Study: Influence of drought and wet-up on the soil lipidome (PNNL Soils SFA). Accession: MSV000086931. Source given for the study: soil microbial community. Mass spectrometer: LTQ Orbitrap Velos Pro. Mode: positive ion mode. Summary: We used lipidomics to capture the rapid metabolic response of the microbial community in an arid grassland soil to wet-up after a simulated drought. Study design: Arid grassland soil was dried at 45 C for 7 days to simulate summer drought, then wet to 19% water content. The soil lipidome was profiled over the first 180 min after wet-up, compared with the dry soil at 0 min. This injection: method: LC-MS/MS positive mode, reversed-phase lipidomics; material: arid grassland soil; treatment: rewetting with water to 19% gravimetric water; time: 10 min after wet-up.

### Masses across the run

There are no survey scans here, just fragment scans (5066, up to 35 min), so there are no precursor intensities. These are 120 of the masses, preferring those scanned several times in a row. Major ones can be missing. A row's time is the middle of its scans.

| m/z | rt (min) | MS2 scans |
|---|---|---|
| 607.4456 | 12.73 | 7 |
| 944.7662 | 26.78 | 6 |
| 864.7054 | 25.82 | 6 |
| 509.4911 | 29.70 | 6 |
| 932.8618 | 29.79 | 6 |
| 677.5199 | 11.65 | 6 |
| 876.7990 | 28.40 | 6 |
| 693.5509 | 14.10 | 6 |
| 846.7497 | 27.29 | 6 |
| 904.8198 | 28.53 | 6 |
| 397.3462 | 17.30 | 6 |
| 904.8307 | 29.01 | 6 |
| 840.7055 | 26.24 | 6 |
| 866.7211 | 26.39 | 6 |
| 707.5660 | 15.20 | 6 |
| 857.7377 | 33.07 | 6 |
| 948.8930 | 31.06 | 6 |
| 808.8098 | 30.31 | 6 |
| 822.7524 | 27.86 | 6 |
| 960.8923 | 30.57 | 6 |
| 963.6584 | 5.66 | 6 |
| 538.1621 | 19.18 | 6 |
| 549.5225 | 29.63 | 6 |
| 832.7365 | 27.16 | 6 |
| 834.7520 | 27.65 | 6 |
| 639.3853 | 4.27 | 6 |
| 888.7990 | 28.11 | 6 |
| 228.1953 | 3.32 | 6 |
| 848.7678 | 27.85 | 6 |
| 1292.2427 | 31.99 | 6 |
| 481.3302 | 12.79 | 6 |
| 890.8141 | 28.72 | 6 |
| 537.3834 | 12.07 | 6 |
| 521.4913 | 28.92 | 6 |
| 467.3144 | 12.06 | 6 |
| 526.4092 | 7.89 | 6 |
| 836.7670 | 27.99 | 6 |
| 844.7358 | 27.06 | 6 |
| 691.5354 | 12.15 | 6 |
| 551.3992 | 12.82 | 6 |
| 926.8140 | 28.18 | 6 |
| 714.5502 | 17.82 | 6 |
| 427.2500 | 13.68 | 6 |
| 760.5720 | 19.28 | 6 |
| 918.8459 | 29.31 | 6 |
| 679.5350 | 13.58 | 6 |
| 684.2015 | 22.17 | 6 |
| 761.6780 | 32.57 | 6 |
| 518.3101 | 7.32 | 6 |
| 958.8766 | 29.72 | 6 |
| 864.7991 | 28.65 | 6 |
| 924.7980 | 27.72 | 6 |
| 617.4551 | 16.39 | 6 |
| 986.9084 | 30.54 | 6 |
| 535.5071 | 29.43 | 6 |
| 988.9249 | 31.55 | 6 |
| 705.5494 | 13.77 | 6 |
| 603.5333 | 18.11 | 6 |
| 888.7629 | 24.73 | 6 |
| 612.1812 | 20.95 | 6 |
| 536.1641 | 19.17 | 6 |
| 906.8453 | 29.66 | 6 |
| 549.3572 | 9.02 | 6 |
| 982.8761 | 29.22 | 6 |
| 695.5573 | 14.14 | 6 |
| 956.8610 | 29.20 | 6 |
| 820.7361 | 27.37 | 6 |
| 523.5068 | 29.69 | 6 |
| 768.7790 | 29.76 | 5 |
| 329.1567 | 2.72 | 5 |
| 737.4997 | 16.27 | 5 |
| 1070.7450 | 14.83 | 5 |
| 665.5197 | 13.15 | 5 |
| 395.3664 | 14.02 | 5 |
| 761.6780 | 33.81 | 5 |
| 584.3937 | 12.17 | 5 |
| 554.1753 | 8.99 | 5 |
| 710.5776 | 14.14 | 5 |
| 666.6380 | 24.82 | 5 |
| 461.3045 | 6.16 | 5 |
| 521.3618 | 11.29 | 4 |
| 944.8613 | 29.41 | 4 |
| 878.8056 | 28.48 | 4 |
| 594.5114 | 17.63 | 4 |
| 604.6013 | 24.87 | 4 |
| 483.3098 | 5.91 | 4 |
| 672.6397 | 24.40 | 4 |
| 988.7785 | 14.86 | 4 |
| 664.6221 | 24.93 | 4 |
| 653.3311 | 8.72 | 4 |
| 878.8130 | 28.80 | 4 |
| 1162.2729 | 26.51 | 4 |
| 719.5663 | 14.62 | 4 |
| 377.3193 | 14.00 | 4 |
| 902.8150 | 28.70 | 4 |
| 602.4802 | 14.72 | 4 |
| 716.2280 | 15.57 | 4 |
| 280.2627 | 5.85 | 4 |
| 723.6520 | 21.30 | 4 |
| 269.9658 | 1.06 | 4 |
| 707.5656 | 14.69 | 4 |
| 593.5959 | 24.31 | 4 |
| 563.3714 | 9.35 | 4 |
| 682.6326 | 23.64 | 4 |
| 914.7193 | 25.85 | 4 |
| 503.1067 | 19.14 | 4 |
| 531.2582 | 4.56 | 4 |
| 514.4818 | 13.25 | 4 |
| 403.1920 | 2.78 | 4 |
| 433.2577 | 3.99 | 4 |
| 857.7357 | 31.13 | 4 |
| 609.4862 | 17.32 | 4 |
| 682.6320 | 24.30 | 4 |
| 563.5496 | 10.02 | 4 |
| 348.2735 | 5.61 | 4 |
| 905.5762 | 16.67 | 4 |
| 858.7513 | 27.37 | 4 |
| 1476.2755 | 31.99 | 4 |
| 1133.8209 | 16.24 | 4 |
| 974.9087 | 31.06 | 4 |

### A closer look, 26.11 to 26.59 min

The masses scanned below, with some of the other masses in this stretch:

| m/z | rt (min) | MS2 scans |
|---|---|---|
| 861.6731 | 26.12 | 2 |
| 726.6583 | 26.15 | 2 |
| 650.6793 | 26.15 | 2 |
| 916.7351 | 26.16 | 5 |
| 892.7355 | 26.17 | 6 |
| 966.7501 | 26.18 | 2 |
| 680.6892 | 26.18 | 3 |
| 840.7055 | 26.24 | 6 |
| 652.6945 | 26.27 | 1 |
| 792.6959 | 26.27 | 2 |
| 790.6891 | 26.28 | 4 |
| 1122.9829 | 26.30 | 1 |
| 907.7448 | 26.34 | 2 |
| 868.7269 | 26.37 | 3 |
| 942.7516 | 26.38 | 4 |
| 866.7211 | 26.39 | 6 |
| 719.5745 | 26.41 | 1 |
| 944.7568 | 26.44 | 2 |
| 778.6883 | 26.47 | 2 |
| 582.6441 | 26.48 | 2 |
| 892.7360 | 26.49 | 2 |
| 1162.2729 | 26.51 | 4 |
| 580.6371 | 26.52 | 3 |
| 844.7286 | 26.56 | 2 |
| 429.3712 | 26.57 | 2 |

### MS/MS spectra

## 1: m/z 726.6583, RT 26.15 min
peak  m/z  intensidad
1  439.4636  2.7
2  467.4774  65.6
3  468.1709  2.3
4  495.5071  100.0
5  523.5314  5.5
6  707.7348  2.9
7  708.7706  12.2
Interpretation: Composition C44H88NO6+; not identified further. A better scan would help confirm this. Some main peaks are unassigned, so the spectrum may be mixed.

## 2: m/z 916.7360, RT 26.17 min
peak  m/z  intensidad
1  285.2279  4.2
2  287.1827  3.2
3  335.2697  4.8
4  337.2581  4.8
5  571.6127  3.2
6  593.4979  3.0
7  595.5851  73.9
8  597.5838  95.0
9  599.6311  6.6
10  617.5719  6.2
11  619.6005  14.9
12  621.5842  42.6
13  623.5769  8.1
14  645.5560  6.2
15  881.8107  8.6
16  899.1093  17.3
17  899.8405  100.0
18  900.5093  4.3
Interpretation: Tentative composition C59H98NO6+.

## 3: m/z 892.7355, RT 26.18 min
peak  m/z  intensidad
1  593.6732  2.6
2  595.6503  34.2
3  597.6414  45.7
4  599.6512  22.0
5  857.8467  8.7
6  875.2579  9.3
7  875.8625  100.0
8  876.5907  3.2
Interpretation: Tentative composition C57H98NO6+.

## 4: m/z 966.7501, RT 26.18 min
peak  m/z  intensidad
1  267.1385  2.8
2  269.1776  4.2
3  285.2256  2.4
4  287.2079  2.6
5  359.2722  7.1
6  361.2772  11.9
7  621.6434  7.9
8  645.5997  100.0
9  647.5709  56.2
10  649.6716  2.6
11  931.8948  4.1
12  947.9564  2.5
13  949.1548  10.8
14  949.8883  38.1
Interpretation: Tentative composition C63H100NO6+.
Peak assignments: m/z 645.5997 C39H81O6+ | m/z 361.2772 C26H35N+• | m/z 359.2722 C27H35+

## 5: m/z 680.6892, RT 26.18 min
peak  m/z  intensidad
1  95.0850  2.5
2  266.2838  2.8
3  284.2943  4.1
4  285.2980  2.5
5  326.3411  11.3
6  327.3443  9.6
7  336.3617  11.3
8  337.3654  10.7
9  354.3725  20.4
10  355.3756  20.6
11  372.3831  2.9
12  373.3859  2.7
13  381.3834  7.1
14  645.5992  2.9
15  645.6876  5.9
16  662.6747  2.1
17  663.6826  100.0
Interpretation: Composition C44H90NO3+; not identified further.

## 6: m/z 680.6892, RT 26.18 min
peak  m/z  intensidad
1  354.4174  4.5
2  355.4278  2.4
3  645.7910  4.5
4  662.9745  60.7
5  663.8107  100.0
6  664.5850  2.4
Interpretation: Likely inorganic or metal-containing ion. Confidence 0.65.

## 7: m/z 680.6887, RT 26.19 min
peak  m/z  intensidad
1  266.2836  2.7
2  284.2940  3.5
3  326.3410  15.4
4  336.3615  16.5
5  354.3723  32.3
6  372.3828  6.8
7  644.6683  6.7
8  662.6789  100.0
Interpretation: Likely the lipid Cer 44:0;O2 (C44H89NO3, [M+H]+). Confidence 0.87.
Peak assignments: m/z 662.6789 C44H88NO2+ (loss of H2O) | m/z 644.6683 C44H86NO+ (loss of 2 H2O) | m/z 372.3828 C23H50NO2+ | m/z 354.3723 C23H48NO+ | m/z 336.3615 C23H46N+ | m/z 326.3410 C21H44NO+

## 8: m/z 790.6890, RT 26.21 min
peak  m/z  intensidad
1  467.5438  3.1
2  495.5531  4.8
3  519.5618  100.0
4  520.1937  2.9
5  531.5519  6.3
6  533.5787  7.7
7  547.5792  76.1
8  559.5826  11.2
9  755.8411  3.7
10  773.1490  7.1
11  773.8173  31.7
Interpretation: Composition C49H92NO6+; not identified further. A better scan would help confirm this.

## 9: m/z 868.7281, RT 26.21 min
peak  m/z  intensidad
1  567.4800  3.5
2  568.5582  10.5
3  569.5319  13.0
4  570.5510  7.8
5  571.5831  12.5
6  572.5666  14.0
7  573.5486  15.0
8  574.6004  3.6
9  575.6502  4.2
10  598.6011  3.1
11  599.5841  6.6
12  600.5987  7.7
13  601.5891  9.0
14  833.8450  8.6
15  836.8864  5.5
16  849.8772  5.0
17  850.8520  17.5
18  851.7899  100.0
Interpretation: Tentative composition C55H96NO6+. The selected precursor is its M+2 isotope peak.

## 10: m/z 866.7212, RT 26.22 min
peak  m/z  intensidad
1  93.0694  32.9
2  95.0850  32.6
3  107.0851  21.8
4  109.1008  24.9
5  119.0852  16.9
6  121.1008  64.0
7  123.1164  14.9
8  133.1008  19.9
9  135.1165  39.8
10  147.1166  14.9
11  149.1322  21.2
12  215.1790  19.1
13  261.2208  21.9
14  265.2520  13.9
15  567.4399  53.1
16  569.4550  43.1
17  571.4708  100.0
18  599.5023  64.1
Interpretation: Lipid: TG 52:7 (C55H92O6, [M+NH4]+). Sum composition; the individual chains are not resolved.
Peak assignments: m/z 599.5023 C39H67O4+ | m/z 571.4708 C37H63O4+ | m/z 569.4550 C37H61O4+ | m/z 567.4399 C37H59O4+ | m/z 265.2520 C18H33O+ | m/z 261.2208 C18H29O+ | m/z 215.1790 C16H23+ | m/z 149.1322 C11H17+ | m/z 147.1166 C11H15+ | m/z 135.1165 C10H15+ | m/z 133.1008 C10H13+ | m/z 123.1164 C9H15+ | m/z 121.1008 C9H13+ | m/z 119.0852 C9H11+ | m/z 109.1008 C8H13+ | m/z 107.0851 C8H11+ | m/z 95.0850 C7H11+ | m/z 93.0694 C7H9+

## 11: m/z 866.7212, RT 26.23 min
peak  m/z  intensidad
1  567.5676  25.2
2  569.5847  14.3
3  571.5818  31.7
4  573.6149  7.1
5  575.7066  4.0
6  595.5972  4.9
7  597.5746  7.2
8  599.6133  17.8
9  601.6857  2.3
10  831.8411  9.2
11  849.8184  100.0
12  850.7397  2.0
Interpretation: Tentative composition C55H96NO6+. Some main peaks are unassigned, so the spectrum may be mixed.

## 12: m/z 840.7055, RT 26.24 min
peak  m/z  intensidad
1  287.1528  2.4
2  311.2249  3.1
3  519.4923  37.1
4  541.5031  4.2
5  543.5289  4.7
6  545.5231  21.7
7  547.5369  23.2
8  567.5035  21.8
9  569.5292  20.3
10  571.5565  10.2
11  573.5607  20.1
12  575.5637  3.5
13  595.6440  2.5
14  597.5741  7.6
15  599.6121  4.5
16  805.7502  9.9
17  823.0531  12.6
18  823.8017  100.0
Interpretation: Tentative composition C53H94NO6+.

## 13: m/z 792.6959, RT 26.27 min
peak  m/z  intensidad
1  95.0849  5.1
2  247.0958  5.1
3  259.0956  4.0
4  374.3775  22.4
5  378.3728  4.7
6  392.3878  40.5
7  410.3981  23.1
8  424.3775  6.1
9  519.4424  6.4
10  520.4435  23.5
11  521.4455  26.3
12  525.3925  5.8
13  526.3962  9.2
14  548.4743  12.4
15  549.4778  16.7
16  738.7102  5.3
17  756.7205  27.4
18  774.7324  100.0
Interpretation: Mass differences fit HCl to 756.7205. Small ions: 95.0849 C7H11+. No confident formula. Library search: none.

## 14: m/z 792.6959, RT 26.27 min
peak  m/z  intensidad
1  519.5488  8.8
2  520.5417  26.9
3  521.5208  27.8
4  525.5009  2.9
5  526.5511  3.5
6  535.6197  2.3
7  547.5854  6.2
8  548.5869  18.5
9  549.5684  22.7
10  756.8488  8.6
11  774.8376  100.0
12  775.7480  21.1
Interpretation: Tentative composition C49H92NO6+. The selected precursor is its M+2 isotope peak.

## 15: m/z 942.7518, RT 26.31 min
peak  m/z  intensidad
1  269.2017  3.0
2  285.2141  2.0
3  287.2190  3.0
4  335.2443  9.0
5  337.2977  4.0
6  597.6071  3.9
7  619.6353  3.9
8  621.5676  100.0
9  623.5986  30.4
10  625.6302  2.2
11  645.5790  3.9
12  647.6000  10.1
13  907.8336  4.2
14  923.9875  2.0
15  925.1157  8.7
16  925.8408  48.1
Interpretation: Tentative composition C61H100NO6+. Confidence 0.55.
Peak assignments: m/z 647.6000 C45H77NO+•

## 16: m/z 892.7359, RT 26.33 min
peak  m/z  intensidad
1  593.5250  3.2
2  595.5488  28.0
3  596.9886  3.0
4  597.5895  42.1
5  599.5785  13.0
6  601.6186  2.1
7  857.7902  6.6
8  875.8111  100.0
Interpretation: Tentative composition C57H98NO6+. Some main peaks are unassigned, so the spectrum may be mixed.

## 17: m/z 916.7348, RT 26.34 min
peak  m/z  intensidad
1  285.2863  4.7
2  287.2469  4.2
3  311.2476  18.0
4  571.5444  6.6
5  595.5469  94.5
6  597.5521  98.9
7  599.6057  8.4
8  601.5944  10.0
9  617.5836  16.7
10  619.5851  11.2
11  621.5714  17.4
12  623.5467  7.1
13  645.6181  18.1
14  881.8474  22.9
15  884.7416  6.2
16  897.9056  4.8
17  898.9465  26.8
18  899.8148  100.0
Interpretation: Tentative composition C59H98NO6+. A better scan would help confirm this.

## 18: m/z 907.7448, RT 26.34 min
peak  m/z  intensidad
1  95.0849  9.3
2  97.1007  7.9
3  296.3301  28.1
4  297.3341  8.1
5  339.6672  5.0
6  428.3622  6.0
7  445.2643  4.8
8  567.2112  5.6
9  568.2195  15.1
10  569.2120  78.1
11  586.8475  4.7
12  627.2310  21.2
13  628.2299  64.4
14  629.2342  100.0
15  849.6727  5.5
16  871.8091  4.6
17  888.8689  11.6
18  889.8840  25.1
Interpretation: Tentative composition C57H99N2O6+. This ion alone may not settle the call. Some main peaks are unassigned, so the spectrum may be mixed.

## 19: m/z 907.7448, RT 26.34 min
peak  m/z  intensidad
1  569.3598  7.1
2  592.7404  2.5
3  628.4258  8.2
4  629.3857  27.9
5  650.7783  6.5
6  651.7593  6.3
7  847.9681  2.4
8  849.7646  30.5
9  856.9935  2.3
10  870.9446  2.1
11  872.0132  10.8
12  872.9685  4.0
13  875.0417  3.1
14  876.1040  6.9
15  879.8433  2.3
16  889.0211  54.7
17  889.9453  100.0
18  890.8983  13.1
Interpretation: Tentative composition C57H99N2O6+. This ion alone may not settle the call. Some main peaks are unassigned, so the spectrum may be mixed.

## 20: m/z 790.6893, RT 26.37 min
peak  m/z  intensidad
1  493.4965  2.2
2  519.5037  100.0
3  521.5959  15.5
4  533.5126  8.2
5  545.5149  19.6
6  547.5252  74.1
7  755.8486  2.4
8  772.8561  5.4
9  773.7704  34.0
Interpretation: Composition C49H92NO6+; not identified further. A better scan would help confirm this.

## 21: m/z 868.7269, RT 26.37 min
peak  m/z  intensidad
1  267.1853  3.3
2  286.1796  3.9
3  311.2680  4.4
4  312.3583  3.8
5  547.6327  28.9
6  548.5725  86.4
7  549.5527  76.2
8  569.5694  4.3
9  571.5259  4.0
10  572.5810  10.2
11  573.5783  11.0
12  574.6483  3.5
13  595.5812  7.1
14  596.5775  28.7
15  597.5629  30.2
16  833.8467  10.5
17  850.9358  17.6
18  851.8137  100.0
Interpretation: Tentative composition C55H96NO6+. The selected precursor is its M+2 isotope peak.

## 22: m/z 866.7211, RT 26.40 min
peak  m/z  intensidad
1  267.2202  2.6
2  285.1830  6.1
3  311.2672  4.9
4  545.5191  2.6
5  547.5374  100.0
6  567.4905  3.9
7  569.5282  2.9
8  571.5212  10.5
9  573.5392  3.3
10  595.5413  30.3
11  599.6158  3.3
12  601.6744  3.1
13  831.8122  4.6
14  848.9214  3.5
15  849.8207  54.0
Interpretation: Tentative composition C55H96NO6+.

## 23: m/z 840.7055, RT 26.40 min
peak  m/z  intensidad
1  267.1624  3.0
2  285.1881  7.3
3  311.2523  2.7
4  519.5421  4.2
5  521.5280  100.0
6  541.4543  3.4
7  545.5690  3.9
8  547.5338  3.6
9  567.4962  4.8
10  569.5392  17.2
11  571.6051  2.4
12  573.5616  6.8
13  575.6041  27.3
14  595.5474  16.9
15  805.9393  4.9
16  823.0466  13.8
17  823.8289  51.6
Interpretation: Tentative composition C53H94NO6+.

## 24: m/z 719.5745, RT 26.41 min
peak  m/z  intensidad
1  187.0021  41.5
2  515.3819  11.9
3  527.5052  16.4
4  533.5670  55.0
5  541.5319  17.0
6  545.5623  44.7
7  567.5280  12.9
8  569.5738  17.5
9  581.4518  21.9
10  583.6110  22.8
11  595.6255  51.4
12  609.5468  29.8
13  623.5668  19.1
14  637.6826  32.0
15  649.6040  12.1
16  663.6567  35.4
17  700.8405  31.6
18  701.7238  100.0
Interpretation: Composition C51H75O2+; not identified further. A better scan would help confirm this. Some main peaks are unassigned, so the spectrum may be mixed.

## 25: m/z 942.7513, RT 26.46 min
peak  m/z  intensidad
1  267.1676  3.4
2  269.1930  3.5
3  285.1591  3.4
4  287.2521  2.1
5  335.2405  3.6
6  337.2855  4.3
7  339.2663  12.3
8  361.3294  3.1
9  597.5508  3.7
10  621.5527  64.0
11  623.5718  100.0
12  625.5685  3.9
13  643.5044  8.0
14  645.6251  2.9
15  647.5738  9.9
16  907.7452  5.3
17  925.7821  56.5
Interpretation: Tentative composition C61H100NO6+.

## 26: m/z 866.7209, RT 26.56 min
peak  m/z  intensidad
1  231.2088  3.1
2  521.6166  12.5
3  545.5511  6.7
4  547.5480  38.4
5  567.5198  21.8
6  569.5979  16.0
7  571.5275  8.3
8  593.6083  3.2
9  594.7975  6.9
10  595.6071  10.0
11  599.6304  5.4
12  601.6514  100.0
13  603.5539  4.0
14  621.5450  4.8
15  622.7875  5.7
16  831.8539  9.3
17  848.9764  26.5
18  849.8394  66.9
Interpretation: Tentative composition C55H96NO6+.

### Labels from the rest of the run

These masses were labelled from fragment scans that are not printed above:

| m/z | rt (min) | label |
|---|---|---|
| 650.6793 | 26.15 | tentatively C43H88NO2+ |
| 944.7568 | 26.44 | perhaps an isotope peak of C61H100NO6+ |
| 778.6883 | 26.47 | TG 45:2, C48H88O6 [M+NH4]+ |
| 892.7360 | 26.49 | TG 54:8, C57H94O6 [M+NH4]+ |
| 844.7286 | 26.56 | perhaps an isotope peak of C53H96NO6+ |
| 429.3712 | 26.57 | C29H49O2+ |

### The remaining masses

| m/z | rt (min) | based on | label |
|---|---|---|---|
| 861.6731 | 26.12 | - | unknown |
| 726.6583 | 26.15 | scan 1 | probably C44H88NO6+ (the spectrum may be mixed) |
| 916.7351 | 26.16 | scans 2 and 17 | tentatively C59H98NO6+ |
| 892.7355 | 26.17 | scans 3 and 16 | tentatively C57H98NO6+ |
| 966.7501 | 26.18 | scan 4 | tentatively C63H100NO6+ |
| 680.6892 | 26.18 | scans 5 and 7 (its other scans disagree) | likely Cer 44:0;O2, C44H89NO3 [M+H]+ |
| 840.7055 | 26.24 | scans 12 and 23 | tentatively C53H94NO6+ |
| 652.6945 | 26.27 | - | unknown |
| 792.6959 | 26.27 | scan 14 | perhaps an isotope peak of C49H92NO6+ |
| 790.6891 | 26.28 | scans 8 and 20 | probably C49H92NO6+ |
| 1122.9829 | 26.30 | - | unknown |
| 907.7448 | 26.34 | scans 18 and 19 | tentatively C57H99N2O6+ (the spectrum may be mixed) |
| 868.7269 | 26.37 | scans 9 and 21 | perhaps an isotope peak of C55H96NO6+ |
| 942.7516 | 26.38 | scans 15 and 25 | tentatively C61H100NO6+ |
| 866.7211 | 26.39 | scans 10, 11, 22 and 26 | TG 52:7, C55H92O6 [M+NH4]+ |
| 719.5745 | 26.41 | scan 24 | probably C51H75O2+ (the spectrum may be mixed) |
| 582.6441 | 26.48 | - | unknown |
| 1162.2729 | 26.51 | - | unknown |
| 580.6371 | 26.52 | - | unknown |